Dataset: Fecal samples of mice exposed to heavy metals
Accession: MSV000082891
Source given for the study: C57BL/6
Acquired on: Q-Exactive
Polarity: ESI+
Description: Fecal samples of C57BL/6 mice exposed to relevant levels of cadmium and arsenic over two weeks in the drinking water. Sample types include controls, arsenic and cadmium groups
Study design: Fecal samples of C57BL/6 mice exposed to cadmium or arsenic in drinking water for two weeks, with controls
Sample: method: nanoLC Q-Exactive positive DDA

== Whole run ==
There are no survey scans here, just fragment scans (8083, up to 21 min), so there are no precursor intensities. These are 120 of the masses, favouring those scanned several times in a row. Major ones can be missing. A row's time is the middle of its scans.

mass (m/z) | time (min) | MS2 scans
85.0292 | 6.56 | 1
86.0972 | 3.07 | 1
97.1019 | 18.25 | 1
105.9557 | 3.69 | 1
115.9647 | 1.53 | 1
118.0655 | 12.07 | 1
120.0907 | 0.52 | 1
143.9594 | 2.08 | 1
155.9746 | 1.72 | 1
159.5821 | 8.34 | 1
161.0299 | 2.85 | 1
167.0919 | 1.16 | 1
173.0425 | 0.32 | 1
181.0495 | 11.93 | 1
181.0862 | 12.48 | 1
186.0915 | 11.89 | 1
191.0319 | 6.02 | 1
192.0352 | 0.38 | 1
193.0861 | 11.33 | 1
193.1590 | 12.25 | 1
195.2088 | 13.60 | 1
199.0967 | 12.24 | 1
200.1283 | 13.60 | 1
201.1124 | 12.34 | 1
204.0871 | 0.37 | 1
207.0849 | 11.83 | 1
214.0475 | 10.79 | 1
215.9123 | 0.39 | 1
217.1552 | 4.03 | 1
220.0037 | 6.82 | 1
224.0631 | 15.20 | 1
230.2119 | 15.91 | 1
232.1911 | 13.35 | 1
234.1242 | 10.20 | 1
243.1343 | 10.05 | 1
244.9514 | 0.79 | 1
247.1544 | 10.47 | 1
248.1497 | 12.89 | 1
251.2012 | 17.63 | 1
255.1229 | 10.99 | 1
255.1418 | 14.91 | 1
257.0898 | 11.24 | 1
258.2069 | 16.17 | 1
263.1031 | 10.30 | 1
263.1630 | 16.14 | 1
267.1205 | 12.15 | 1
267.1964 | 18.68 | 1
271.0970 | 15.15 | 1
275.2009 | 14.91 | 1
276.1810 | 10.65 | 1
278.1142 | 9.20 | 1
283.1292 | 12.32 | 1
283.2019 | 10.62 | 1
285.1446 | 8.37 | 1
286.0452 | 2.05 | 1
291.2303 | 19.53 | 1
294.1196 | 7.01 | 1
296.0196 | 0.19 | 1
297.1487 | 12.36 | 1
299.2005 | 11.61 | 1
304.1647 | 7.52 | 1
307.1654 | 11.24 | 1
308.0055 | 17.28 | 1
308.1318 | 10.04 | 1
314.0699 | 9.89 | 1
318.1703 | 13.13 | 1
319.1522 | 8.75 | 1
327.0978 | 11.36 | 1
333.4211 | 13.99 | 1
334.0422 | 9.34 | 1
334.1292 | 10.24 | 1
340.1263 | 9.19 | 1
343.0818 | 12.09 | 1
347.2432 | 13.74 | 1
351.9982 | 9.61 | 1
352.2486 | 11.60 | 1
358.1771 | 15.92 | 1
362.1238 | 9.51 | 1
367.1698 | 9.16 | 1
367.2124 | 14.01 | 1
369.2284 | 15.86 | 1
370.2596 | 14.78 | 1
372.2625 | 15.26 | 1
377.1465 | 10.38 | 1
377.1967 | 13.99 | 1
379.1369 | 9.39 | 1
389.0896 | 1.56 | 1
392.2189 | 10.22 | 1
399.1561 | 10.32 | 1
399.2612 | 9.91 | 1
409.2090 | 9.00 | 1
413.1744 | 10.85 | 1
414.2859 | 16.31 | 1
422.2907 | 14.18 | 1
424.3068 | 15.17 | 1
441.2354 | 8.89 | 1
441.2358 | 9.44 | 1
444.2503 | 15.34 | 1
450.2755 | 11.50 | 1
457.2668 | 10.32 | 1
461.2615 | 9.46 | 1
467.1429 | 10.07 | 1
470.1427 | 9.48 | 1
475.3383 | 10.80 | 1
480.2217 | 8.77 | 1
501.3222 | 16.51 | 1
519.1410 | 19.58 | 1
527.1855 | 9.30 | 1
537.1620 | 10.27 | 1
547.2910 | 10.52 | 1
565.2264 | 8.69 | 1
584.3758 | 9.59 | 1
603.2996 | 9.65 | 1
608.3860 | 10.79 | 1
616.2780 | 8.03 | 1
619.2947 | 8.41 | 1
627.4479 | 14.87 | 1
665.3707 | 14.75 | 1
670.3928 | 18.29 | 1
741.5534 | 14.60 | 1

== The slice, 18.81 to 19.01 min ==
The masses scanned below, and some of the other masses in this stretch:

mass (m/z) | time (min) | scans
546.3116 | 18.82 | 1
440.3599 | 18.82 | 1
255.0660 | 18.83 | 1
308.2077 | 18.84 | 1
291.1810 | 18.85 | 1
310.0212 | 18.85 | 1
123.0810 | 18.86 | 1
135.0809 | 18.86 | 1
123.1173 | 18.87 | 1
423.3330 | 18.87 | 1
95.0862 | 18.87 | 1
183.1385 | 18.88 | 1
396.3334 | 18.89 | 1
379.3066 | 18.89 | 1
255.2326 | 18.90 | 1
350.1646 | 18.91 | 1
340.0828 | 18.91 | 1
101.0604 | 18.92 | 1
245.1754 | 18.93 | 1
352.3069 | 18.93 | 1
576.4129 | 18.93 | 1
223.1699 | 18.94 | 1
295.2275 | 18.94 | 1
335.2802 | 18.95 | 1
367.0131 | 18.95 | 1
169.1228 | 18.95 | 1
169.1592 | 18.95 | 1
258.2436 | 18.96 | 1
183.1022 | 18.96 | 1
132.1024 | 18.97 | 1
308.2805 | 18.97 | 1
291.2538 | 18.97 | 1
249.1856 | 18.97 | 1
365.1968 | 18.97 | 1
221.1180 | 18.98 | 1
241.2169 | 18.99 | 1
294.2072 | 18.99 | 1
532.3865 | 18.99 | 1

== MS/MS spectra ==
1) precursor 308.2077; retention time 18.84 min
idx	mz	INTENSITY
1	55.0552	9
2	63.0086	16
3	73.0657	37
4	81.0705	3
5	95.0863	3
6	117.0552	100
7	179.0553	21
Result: The ion is C14H30NO6+.
Fragment ions: 55.0552 C4H7+ | 63.0086 CH3O3+ | 73.0657 C4H9O+ | 117.0552 C5H9O3+ | 179.0553 C6H11O6+

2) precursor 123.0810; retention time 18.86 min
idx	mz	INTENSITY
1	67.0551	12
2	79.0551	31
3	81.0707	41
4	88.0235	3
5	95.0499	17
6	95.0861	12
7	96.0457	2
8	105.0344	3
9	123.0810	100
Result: Likely formula C8H10O ([M+H]+, ion C8H11O+).
Possible structures for C8H10O [M+H]+ (probability): 4-Ethylphenol, CCc1ccc(O)cc1: 7% | 1-Phenylethanol, CC(O)c1ccccc1: 7% | 2-Ethylphenol, CCc1ccccc1O: 4% | 2-Methylbenzyl alcohol, Cc1ccccc1CO: 3% | something else: 79%
Fragment ions: 67.0551 C5H7+ (C3H4O lost) | 79.0551 C6H7+ (C2H4O lost) | 81.0707 C6H9+ (C2H2O lost) | 95.0499 C6H7O+ (C2H4 lost) | 95.0861 C7H11+ (CO lost) | 123.0810 C8H11O+ (precursor)

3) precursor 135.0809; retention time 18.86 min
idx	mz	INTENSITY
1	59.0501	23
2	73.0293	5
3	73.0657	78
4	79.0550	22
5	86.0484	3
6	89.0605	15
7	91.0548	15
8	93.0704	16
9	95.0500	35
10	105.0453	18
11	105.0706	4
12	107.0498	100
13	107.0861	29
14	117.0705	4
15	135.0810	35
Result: The ion is C9H11O+.
Fragment ions: 59.0501 C3H7O+ (C6H4 lost) | 79.0550 C6H7+ (C3H4O lost) | 91.0548 C7H7+ (C2H4O lost) | 93.0704 C7H9+ (C2H2O lost) | 95.0500 C6H7O+ (C3H4 lost) | 105.0706 C8H9+ (CH2O lost) | 107.0498 C7H7O+ (C2H4 lost) | 107.0861 C8H11+ (CO lost) | 135.0810 C9H11O+ (precursor)

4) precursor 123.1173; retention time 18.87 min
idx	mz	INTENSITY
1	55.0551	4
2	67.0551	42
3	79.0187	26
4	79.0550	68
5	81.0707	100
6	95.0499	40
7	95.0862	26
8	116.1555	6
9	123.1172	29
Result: The ion is C9H15+.
Fragment ions: 55.0551 C4H7+ (C5H8 lost) | 67.0551 C5H7+ (C4H8 lost) | 79.0550 C6H7+ (C3H8 lost) | 81.0707 C6H9+ (C3H6 lost) | 95.0862 C7H11+ (C2H4 lost) | 123.1172 C9H15+ (precursor)

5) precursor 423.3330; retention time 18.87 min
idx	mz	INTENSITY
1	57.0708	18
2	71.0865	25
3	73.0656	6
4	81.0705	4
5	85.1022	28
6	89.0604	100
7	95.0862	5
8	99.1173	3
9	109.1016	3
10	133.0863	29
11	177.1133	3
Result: [M+H]+ of C22H46O7; a weak lead is CCCCCCCCCCOCCOCCOCCOCCOCCOCCO or something close to it. Likely class: Organooxygen compounds.
Fragment ions: 57.0708 C4H9+ | 71.0865 C5H11+ | 73.0656 C4H9O+ | 85.1022 C6H13+ | 89.0604 C4H9O2+ | 95.0862 C7H11+ | 133.0863 C6H13O3+

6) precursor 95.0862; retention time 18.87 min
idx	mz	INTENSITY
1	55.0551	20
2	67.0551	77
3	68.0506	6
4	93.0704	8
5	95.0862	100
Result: The ion is C7H11+.
Fragment ions: 55.0551 C4H7+ (C3H4 lost) | 67.0551 C5H7+ (C2H4 lost) | 95.0862 C7H11+ (precursor)

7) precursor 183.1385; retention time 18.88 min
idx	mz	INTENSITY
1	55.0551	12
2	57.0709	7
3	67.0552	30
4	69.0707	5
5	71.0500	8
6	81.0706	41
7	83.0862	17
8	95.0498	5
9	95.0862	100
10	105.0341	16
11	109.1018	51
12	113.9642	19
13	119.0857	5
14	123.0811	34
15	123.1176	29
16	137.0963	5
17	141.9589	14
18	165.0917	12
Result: Likely formula C11H18O2 ([M+H]+, ion C11H19O2+).
Fragment ions: 55.0551 C4H7+ | 57.0709 C4H9+ | 67.0552 C5H7+ | 69.0707 C5H9+ | 71.0500 C4H7O+ | 81.0706 C6H9+ | 83.0862 C6H11+ | 95.0498 C6H7O+ (C5H12O lost) | 95.0862 C7H11+ (C4H8O2 lost) | 109.1018 C8H13+ (C3H6O2 lost) | 119.0857 C9H11+ | 123.0811 C8H11O+ (C3H8O lost) | 123.1176 C9H15+ (C2H4O2 lost) | 137.0963 C9H13O+ (C2H6O lost)

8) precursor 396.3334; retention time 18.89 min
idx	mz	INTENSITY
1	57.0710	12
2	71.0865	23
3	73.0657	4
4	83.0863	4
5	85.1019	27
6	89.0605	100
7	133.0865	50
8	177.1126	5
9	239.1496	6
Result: [M+NH4]+ of C20H42O6; a weak lead is 2-[2-[2-[2-(2-decoxyethoxy)ethoxy]ethoxy]ethoxy]ethanol, CCCCCCCCCCOCCOCCOCCOCCOCCO or something close to it. Likely class: Organooxygen compounds.
Fragment ions: 57.0710 C4H9+ | 71.0865 C5H11+ | 85.1019 C6H13+ | 89.0605 C4H9O2+ | 133.0865 C6H13O3+ | 177.1126 C8H17O4+ | 239.1496 C10H23O6+

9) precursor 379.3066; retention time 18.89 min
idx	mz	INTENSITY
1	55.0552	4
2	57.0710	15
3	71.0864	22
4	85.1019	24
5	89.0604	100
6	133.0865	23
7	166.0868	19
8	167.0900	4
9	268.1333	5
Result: Elutes with scan 8, and together they fit one molecule, C20H42O6, as [M+NH4]+ there and [M+H]+ here. [M+H]+ of C20H42O6; a weak lead is 2-[2-[2-[2-(2-decoxyethoxy)ethoxy]ethoxy]ethoxy]ethanol, CCCCCCCCCCOCCOCCOCCOCCOCCO or something close to it. Likely class: Organooxygen compounds.
Fragment ions: 57.0710 C4H9+ | 71.0864 C5H11+ | 85.1019 C6H13+ | 89.0604 C4H9O2+ | 133.0865 C6H13O3+

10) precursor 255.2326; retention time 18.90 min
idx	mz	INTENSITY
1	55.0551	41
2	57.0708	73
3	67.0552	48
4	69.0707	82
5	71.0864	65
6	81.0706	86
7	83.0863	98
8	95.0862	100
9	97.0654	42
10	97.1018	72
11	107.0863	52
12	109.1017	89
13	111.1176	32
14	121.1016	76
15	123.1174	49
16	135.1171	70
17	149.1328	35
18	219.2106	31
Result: The ion is C16H31O2+.
Fragment ions: 55.0551 C4H7+ | 57.0708 C4H9+ | 67.0552 C5H7+ | 69.0707 C5H9+ | 71.0864 C5H11+ | 81.0706 C6H9+ | 83.0863 C6H11+ | 95.0862 C7H11+ | 97.0654 C6H9O+ | 97.1018 C7H13+ | 107.0863 C8H11+ | 109.1017 C8H13+ | 111.1176 C8H15+ | 121.1016 C9H13+ | 123.1174 C9H15+ | 135.1171 C10H15+

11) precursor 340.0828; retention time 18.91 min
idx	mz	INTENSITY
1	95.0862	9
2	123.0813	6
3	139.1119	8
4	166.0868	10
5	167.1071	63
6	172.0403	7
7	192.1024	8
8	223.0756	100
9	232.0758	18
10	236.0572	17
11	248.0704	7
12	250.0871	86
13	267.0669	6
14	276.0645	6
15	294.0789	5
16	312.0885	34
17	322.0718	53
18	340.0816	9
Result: Likely formula C18H13NO6 ([M+H]+, ion C18H14NO6+).
Possible structures for C18H13NO6 [M+H]+ (probability): O=C(O)c1ccc2c(c1)C(=O)N(C(Cc1ccccc1)C(=O)O)C2=O: 18% | 3,4-bis(4-hydroxyphenyl)-1H-pyrrole-2,5-dicarboxylic acid, O=C(O)c1[nH]c(C(=O)O)c(-c2ccc(O)cc2)c1-c1ccc(O)cc1: 10% | something else: 72%
Fragment ions: 172.0403 C10H6NO2+ | 223.0756 C15H11O2+ | 232.0758 C16H10NO+ | 236.0572 C11H10NO5+ | 250.0871 C16H12NO2+ (C2H2O4 lost) | 267.0669 C16H11O4+ (C2H3NO2 lost) | 294.0789 C17H12NO4+ (CH2O2 lost) | 312.0885 C17H14NO5+ (CO lost) | 322.0718 C18H12NO5+ (H2O lost) | 340.0816 C18H14NO6+ (precursor)

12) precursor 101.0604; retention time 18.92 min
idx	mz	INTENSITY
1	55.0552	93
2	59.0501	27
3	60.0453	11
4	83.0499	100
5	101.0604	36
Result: The ion is C5H9O2+. Likely class: Lactones.
Fragment ions: 55.0552 C4H7+ (CH2O2 lost) | 59.0501 C3H7O+ (C2H2O lost) | 83.0499 C5H7O+ (H2O lost) | 101.0604 C5H9O2+ (precursor)

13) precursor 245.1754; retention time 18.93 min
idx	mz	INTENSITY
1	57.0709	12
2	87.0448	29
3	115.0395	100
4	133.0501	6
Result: Likely formula C13H24O4 ([M+H]+, ion C13H25O4+). Likely class: Fatty Acyls.
Fragment ions: 57.0709 C4H9+ | 87.0448 C4H7O2+ | 115.0395 C5H7O3+ | 133.0501 C5H9O4+

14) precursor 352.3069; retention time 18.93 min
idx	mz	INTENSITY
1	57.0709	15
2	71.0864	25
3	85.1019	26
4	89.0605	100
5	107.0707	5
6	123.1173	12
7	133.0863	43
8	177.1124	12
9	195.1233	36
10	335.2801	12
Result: Likely formula C18H38O5 ([M+NH4]+, ion C18H42NO5+). Likely class: Organooxygen compounds.
Possible structures for C18H38O5 [M+NH4]+ (probability): 2-[2-[2-(2-decoxyethoxy)ethoxy]ethoxy]ethanol, CCCCCCCCCCOCCOCCOCCOCCO: 20% | 2-[2-[2-[2-(8-methylnonoxy)ethoxy]ethoxy]ethoxy]ethanol, CC(C)CCCCCCCOCCOCCOCCOCCO: 5% | something else: 75%
Fragment ions: 57.0709 C4H9+ | 71.0864 C5H11+ | 85.1019 C6H13+ | 107.0707 C4H11O3+ | 123.1173 C9H15+ | 195.1233 C8H19O5+ | 335.2801 C18H39O5+ (NH3 lost)

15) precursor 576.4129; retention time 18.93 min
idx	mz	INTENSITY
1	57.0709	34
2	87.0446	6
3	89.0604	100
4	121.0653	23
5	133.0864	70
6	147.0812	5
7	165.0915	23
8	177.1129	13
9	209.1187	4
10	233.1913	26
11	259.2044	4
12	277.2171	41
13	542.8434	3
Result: [M+NH4]+ of C30H54O9; a weak lead is Anapoe-X-114, CC(C)(C)CC(C)(C)c1ccc(OCCOCCOCCOCCOCCOCCOCCOCCO)cc1 or something close to it.
Possible structures for C30H54O9 [M+NH4]+ (probability): Anapoe-X-114, CC(C)(C)CC(C)(C)c1ccc(OCCOCCOCCOCCOCCOCCOCCOCCO)cc1: 32% | CCCCCCCCc1ccc(OCCOCCOCCOCCOCCOCCOCCOCCO)cc1: 11% | something else: 57%
Fragment ions: 57.0709 C4H9+ | 87.0446 C4H7O2+ | 89.0604 C4H9O2+ | 121.0653 C8H9O+ | 133.0864 C6H13O3+ | 147.0812 C10H11O+ | 165.0915 C10H13O2+ | 177.1129 C8H17O4+ | 233.1913 C16H25O+ | 277.2171 C18H29O2+

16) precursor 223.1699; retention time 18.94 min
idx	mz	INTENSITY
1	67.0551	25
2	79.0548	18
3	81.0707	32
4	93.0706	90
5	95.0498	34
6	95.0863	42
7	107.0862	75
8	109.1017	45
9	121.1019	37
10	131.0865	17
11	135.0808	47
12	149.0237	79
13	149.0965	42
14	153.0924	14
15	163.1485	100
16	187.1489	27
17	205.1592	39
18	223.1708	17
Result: The ion is C14H23O2+.
Fragment ions: 67.0551 C5H7+ | 79.0548 C6H7+ | 81.0707 C6H9+ | 93.0706 C7H9+ | 95.0498 C6H7O+ | 95.0863 C7H11+ | 107.0862 C8H11+ | 109.1017 C8H13+ | 121.1019 C9H13+ | 135.0808 C9H11O+ (C5H12O lost) | 149.0965 C10H13O+ (C4H10O lost) | 153.0924 C9H13O2+ (C5H10 lost) | 163.1485 C12H19+ (C2H4O2 lost) | 187.1489 C14H19+ (2 H2O lost) | 205.1592 C14H21O+ (H2O lost) | 223.1708 C14H23O2+ (precursor)

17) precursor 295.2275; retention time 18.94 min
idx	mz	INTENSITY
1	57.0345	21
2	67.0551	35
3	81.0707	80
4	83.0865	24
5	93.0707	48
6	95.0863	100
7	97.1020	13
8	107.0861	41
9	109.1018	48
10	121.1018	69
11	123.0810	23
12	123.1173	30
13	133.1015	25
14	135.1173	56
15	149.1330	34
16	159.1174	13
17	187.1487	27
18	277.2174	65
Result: The ion is C18H31O3+.
Fragment ions: 57.0345 C3H5O+ | 67.0551 C5H7+ | 81.0707 C6H9+ | 83.0865 C6H11+ | 93.0707 C7H9+ | 95.0863 C7H11+ | 97.1020 C7H13+ | 107.0861 C8H11+ | 109.1018 C8H13+ | 121.1018 C9H13+ | 123.0810 C8H11O+ | 123.1173 C9H15+ | 133.1015 C10H13+ | 135.1173 C10H15+ | 149.1330 C11H17+ | 159.1174 C12H15+ | 277.2174 C18H29O2+ (H2O lost)

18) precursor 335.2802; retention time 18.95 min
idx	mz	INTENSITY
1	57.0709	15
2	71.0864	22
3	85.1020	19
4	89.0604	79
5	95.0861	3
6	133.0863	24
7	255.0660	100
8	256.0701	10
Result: Appears at about the same time as scan 14, and the two masses fit one molecule, C18H38O5, as [M+NH4]+ there and [M+H]+ here. That would make the ion C18H39O5+.
Fragment ions: 57.0709 C4H9+ | 71.0864 C5H11+ | 85.1020 C6H13+

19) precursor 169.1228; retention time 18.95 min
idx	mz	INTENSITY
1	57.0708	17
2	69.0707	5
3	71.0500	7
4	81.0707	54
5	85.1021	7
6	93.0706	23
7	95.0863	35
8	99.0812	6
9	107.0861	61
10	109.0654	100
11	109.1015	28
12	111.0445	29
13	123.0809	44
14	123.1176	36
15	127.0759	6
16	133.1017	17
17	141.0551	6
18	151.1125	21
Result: Likely formula C10H16O2 ([M+H]+, ion C10H17O2+).
Possible structures for C10H16O2 [M+H]+ (probability): diosphenol, CC1=C(O)C(=O)C(C(C)C)CC1: 11% | Geranic acid, CC(C)=CCCC(C)=CC(=O)O: 5% | Massoia lactone, CCCCCC1CC=CC(=O)O1: 4% | something else: 80%
Fragment ions: 57.0708 C4H9+ | 69.0707 C5H9+ | 71.0500 C4H7O+ (C6H10O lost) | 81.0707 C6H9+ (C4H8O2 lost) | 85.1021 C6H13+ (C4H4O2 lost) | 93.0706 C7H9+ (C3H8O2 lost) | 95.0863 C7H11+ (C3H6O2 lost) | 99.0812 C6H11O+ (C4H6O lost) | 107.0861 C8H11+ (C2H6O2 lost) | 109.0654 C7H9O+ (C3H8O lost) | 109.1015 C8H13+ (C2H4O2 lost) | 111.0445 C6H7O2+ (C4H10 lost) | 123.0809 C8H11O+ (C2H6O lost) | 123.1176 C9H15+ (CH2O2 lost) | 127.0759 C7H11O2+ (C3H6 lost) | 133.1017 C10H13+ (2 H2O lost) | 151.1125 C10H15O+ (H2O lost)

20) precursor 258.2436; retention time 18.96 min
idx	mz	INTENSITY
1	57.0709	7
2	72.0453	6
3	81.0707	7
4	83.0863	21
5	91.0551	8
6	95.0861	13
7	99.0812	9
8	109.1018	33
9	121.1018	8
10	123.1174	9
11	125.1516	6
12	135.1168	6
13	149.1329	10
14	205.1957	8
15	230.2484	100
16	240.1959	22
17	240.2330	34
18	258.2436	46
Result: The ion is C15H32NO2+.
Fragment ions: 57.0709 C4H9+ | 72.0453 C3H6NO+ | 81.0707 C6H9+ | 83.0863 C6H11+ | 91.0551 C7H7+ | 95.0861 C7H11+ | 99.0812 C6H11O+ | 109.1018 C8H13+ | 121.1018 C9H13+ | 123.1174 C9H15+ | 135.1168 C10H15+ | 205.1957 C15H25+ (2 H2O + NH3 lost) | 230.2484 C14H32NO+ (CO lost) | 240.2330 C15H30NO+ (H2O lost) | 258.2436 C15H32NO2+ (precursor)

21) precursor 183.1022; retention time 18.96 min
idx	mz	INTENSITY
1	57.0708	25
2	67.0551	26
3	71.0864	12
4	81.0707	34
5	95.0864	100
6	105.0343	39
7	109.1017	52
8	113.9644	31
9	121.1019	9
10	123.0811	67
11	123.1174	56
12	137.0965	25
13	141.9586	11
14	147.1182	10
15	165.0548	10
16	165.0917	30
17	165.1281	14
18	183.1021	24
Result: Likely formula C10H14O3 ([M+H]+, ion C10H15O3+).
Fragment ions: 57.0708 C4H9+ | 67.0551 C5H7+ | 71.0864 C5H11+ | 81.0707 C6H9+ | 95.0864 C7H11+ (C3H4O3 lost) | 105.0343 C7H5O+ | 109.1017 C8H13+ (C2H2O3 lost) | 121.1019 C9H13+ (CH2O3 lost) | 123.0811 C8H11O+ (C2H4O2 lost) | 137.0965 C9H13O+ (CH2O2 lost) | 165.0917 C10H13O2+ (H2O lost) | 183.1021 C10H15O3+ (precursor)

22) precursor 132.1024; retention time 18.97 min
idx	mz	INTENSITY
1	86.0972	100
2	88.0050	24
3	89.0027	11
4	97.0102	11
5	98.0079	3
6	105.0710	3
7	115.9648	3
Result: Likely formula C6H13NO2 ([M+H]+, ion C6H14NO2+). Likely class: Carboxylic acids and derivatives.
Possible structures for C6H13NO2 [M+H]+ (probability): Leucine, CC(C)CC(N)C(=O)O: 7% | Isoleucine, CCC(C)C(N)C(=O)O: 6% | Norleucine, CCCCC(N)C(=O)O: 4% | something else: 83%
Fragment ions: 86.0972 C5H12N+ (CH2O2 lost)

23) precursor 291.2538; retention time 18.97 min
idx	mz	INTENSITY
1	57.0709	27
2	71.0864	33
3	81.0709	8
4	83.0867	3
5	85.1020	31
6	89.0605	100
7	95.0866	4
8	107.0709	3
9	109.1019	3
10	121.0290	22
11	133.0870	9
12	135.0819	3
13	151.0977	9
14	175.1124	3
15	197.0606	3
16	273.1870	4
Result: [M+H]+ of C16H34O4; a weak lead is 2-[2-(2-decoxyethoxy)ethoxy]ethanol, CCCCCCCCCCOCCOCCOCCO or something close to it. Likely class: Organooxygen compounds.
Possible structures for C16H34O4 [M+H]+ (probability): 2-[2-(2-decoxyethoxy)ethoxy]ethanol, CCCCCCCCCCOCCOCCOCCO: 32% | 2-[2-(2-decan-2-yloxyethoxy)ethoxy]ethanol, CCCCCCCCC(C)OCCOCCOCCO: 4% | something else: 64%
Fragment ions: 57.0709 C4H9+ | 71.0864 C5H11+ | 81.0709 C6H9+ | 85.1020 C6H13+ | 95.0866 C7H11+ | 151.0977 C6H15O4+

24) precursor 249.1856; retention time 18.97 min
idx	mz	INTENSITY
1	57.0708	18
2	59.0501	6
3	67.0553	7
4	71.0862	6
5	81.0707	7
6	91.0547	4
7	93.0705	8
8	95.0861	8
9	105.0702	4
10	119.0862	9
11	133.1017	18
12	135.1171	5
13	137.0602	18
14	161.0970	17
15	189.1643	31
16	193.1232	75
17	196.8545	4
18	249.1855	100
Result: Likely formula C16H24O2 ([M+H]+, ion C16H25O2+).
Fragment ions: 57.0708 C4H9+ | 59.0501 C3H7O+ | 67.0553 C5H7+ | 71.0862 C5H11+ | 81.0707 C6H9+ | 91.0547 C7H7+ | 93.0705 C7H9+ | 95.0861 C7H11+ | 105.0702 C8H9+ | 119.0862 C9H11+ | 133.1017 C10H13+ | 135.1171 C10H15+ | 137.0602 C8H9O2+ | 161.0970 C11H13O+ (C5H12O lost) | 189.1643 C14H21+ (C2H4O2 lost) | 193.1232 C12H17O2+ (C4H8 lost) | 249.1855 C16H25O2+ (precursor)

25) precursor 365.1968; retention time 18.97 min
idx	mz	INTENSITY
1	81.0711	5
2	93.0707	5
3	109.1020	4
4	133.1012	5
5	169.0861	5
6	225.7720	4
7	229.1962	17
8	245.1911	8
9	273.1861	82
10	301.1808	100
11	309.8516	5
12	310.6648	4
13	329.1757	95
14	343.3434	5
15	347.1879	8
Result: Likely formula C20H28O6 ([M+H]+, ion C20H29O6+).
Possible structures for C20H28O6 [M+H]+ (probability): Gibberellin A100, C=C1C(O)C23CC1(O)CCC2C1(C)CCCC(C)(C(=O)O)C1C3C(=O)O: 7% | C=C1CCC2C(C)(C(=O)O)CCCC2(C)C1CCC(=CC(=O)O)C(=O)O: 3% | something else: 90%
Fragment ions: 81.0711 C6H9+ | 93.0707 C7H9+ | 133.1012 C10H13+ | 169.0861 C9H13O3+ | 229.1962 C17H25+ | 245.1911 C17H25O+ | 273.1861 C18H25O2+ (C2H4O4 lost) | 301.1808 C19H25O3+ (CH2O2 + H2O lost) | 329.1757 C20H25O4+ (2 H2O lost) | 347.1879 C20H27O5+ (H2O lost)

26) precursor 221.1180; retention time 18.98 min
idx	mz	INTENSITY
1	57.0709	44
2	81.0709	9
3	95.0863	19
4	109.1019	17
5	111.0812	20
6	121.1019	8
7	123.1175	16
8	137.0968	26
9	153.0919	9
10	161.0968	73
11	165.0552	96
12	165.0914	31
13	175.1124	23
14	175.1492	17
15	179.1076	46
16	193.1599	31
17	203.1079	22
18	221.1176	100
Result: The ion is C13H17O3+. This scan alone may not settle the call.
Fragment ions: 57.0709 C4H9+ | 81.0709 C6H9+ | 95.0863 C7H11+ | 109.1019 C8H13+ | 111.0812 C7H11O+ | 121.1019 C9H13+ | 123.1175 C9H15+ (C4H2O3 lost) | 137.0968 C9H13O+ (C4H4O2 lost) | 153.0919 C9H13O2+ (C4H4O lost) | 161.0968 C11H13O+ (C2H4O2 lost) | 165.0552 C9H9O3+ (C4H8 lost) | 165.0914 C10H13O2+ (C3H4O lost) | 175.1124 C12H15O+ (CH2O2 lost) | 179.1076 C11H15O2+ (C2H2O lost) | 203.1079 C13H15O2+ (H2O lost) | 221.1176 C13H17O3+ (precursor)

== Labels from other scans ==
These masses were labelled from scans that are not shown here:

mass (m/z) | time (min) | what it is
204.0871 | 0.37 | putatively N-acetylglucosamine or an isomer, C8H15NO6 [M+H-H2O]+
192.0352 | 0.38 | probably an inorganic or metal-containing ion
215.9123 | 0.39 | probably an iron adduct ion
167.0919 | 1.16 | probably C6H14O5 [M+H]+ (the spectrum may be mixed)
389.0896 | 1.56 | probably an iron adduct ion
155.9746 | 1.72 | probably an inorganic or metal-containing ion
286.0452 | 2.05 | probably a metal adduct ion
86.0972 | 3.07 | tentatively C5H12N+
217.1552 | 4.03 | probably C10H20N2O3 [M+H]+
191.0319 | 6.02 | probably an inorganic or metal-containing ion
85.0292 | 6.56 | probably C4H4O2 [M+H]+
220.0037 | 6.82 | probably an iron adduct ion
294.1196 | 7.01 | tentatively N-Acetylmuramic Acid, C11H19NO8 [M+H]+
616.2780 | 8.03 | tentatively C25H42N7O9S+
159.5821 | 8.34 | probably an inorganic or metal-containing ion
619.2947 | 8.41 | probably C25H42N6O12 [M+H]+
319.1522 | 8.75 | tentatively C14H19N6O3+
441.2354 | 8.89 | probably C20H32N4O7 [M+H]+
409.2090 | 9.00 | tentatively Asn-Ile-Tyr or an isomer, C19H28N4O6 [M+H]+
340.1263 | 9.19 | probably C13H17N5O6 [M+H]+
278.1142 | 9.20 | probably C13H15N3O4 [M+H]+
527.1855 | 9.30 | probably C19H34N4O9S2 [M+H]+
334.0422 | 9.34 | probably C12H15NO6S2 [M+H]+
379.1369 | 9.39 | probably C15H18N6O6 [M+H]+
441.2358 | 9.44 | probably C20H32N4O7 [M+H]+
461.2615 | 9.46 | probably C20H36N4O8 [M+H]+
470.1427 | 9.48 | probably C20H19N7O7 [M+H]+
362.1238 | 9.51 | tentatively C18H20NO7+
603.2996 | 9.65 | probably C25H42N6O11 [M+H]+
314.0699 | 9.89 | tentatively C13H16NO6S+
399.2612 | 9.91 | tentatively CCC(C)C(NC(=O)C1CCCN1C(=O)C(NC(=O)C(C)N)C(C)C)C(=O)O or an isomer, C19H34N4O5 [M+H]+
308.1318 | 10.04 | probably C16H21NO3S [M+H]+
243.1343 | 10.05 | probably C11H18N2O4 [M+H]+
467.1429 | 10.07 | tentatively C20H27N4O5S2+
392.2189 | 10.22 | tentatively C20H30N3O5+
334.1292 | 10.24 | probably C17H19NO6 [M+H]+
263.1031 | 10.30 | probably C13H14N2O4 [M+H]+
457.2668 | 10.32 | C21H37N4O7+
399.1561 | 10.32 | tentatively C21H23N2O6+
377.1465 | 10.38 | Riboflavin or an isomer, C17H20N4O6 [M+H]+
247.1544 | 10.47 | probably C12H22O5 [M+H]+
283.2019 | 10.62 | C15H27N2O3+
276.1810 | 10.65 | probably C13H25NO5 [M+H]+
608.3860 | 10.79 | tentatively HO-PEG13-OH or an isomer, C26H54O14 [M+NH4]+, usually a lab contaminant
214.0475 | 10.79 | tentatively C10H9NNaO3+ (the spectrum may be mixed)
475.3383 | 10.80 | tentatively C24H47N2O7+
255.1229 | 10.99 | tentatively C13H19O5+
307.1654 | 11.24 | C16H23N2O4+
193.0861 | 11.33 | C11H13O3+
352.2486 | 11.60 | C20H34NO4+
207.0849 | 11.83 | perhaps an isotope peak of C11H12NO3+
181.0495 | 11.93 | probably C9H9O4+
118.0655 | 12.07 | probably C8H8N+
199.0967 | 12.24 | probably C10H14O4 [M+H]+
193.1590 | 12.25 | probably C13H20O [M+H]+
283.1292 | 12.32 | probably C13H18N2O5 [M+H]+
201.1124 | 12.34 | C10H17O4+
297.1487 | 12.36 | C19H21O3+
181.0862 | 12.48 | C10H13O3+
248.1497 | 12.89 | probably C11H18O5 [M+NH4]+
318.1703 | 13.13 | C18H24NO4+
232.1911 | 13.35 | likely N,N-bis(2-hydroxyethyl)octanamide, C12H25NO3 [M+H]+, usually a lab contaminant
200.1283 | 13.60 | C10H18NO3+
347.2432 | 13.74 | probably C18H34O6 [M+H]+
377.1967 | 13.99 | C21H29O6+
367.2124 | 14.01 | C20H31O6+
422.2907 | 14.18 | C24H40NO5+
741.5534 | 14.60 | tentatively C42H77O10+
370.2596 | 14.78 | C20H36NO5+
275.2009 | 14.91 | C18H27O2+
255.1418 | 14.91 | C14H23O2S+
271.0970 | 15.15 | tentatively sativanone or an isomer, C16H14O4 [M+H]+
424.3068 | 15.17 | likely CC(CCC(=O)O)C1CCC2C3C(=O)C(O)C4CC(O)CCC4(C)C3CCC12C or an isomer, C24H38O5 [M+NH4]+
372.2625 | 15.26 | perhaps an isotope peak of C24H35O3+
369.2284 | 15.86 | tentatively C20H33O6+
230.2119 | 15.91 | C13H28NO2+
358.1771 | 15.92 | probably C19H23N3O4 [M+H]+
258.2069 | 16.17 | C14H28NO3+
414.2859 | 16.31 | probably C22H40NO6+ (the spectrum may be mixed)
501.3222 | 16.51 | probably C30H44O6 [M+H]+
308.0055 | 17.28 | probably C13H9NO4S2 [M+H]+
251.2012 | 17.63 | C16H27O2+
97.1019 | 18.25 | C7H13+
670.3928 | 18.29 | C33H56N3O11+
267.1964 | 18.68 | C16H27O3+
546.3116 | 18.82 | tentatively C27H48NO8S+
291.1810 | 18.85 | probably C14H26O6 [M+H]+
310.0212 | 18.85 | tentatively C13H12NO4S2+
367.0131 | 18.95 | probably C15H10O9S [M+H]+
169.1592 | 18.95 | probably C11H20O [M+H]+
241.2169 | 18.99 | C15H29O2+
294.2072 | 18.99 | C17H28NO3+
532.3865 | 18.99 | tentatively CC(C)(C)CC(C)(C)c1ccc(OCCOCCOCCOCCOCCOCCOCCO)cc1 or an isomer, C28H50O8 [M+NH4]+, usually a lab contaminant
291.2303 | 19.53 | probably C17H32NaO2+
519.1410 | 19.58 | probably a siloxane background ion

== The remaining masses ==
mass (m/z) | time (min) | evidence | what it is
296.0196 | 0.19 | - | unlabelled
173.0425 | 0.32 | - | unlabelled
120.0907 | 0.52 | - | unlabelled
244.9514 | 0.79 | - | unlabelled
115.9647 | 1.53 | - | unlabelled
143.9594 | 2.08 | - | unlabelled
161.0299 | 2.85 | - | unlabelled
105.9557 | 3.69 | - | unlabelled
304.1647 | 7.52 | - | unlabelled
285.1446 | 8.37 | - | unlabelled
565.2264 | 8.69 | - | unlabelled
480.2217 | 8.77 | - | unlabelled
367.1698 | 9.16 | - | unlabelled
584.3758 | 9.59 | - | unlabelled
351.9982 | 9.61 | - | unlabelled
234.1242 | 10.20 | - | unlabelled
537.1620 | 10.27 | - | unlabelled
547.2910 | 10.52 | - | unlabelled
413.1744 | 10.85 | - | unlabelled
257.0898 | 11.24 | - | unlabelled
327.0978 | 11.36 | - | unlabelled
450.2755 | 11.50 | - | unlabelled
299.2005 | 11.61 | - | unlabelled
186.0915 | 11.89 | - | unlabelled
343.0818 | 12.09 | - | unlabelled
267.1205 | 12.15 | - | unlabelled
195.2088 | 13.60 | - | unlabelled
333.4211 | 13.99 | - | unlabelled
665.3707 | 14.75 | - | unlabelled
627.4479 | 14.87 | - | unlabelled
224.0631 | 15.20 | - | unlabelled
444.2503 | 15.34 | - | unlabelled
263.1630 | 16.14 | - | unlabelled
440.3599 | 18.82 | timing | probably [M+NH4]+ of the molecule that gives 423.3330 (tentatively CCCCCCCCCCOCCOCCOCCOCCOCCOCCO or an isomer), usually a lab contaminant
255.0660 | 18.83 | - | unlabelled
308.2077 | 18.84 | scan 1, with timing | probably [M+NH4]+ of the molecule that gives 291.1810 (C14H26O6)
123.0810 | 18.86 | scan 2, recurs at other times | probably C8H10O [M+H]+ (perhaps background, or a peak's tail)
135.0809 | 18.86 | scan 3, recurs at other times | C9H11O+ (perhaps background, or a peak's tail)
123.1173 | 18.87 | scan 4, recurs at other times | C9H15+ (perhaps background, or a peak's tail)
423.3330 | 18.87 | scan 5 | tentatively CCCCCCCCCCOCCOCCOCCOCCOCCOCCO or an isomer, C22H46O7 [M+H]+, usually a lab contaminant
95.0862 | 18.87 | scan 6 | C7H11+
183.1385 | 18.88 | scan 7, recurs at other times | probably C11H18O2 [M+H]+ (perhaps background, or a peak's tail)
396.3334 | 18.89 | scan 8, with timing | probably [M+NH4]+ of the molecule that gives 379.3066 (C20H42O6), usually a lab contaminant
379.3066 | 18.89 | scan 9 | tentatively 2-[2-[2-[2-(2-decoxyethoxy)ethoxy]ethoxy]ethoxy]ethanol or an isomer, C20H42O6 [M+H]+, usually a lab contaminant
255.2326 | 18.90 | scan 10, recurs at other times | C16H31O2+ (perhaps background, or a peak's tail)
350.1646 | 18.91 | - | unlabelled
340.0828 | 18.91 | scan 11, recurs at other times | probably C18H13NO6 [M+H]+ (perhaps background, or a peak's tail)
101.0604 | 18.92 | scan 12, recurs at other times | C5H9O2+ (perhaps background, or a peak's tail)
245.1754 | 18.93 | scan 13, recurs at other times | probably C13H24O4 [M+H]+ (perhaps background, or a peak's tail)
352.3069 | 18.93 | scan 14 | probably C18H38O5 [M+NH4]+
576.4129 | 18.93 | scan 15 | tentatively Anapoe-X-114 or an isomer, C30H54O9 [M+NH4]+, usually a lab contaminant
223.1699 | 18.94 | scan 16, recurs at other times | C14H23O2+ (perhaps background, or a peak's tail)
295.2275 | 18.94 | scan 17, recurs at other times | C18H31O3+ (perhaps background, or a peak's tail)
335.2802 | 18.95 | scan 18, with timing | probably [M+H]+ of the molecule that gives 352.3069 (C18H38O5)
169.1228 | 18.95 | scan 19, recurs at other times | probably C10H16O2 [M+H]+ (perhaps background, or a peak's tail)
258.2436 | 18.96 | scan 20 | C15H32NO2+
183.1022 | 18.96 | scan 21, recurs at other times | probably C10H14O3 [M+H]+ (perhaps background, or a peak's tail)
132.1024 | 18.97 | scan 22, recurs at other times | probably C6H13NO2 [M+H]+ (perhaps background, or a peak's tail)
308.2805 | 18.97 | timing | probably [M+NH4]+ of the molecule that gives 291.2538 (tentatively 2-[2-(2-decoxyethoxy)ethoxy]ethanol or an isomer), usually a lab contaminant
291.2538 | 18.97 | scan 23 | tentatively 2-[2-(2-decoxyethoxy)ethoxy]ethanol or an isomer, C16H34O4 [M+H]+, usually a lab contaminant
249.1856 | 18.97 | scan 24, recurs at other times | probably C16H24O2 [M+H]+ (perhaps background, or a peak's tail)
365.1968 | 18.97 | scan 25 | probably C20H28O6 [M+H]+
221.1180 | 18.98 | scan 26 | probably C13H17O3+

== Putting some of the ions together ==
- At 18.85 min, 2 masses probably come from one molecule, C14H26O6: 291.1810 [M+H]+ and 308.2077 [M+NH4]+.
- At 18.87 min, 2 masses probably come from one molecule, tentatively CCCCCCCCCCOCCOCCOCCOCCOCCOCCO or an isomer (C22H46O7), usually a lab contaminant: 423.3330 [M+H]+ and 440.3599 [M+NH4]+.
- At 18.89 min, 2 masses probably come from one molecule, tentatively 2-[2-[2-[2-(2-decoxyethoxy)ethoxy]ethoxy]ethoxy]ethanol or an isomer (C20H42O6), usually a lab contaminant: 379.3066 [M+H]+ and 396.3334 [M+NH4]+.
- At 18.93 min, 2 masses probably come from one molecule, C18H38O5: 352.3069 [M+NH4]+ and 335.2802 [M+H]+.
- At 18.97 min, 2 masses probably come from one molecule, tentatively 2-[2-(2-decoxyethoxy)ethoxy]ethanol or an isomer (C16H34O4), usually a lab contaminant: 291.2538 [M+H]+ and 308.2805 [M+NH4]+.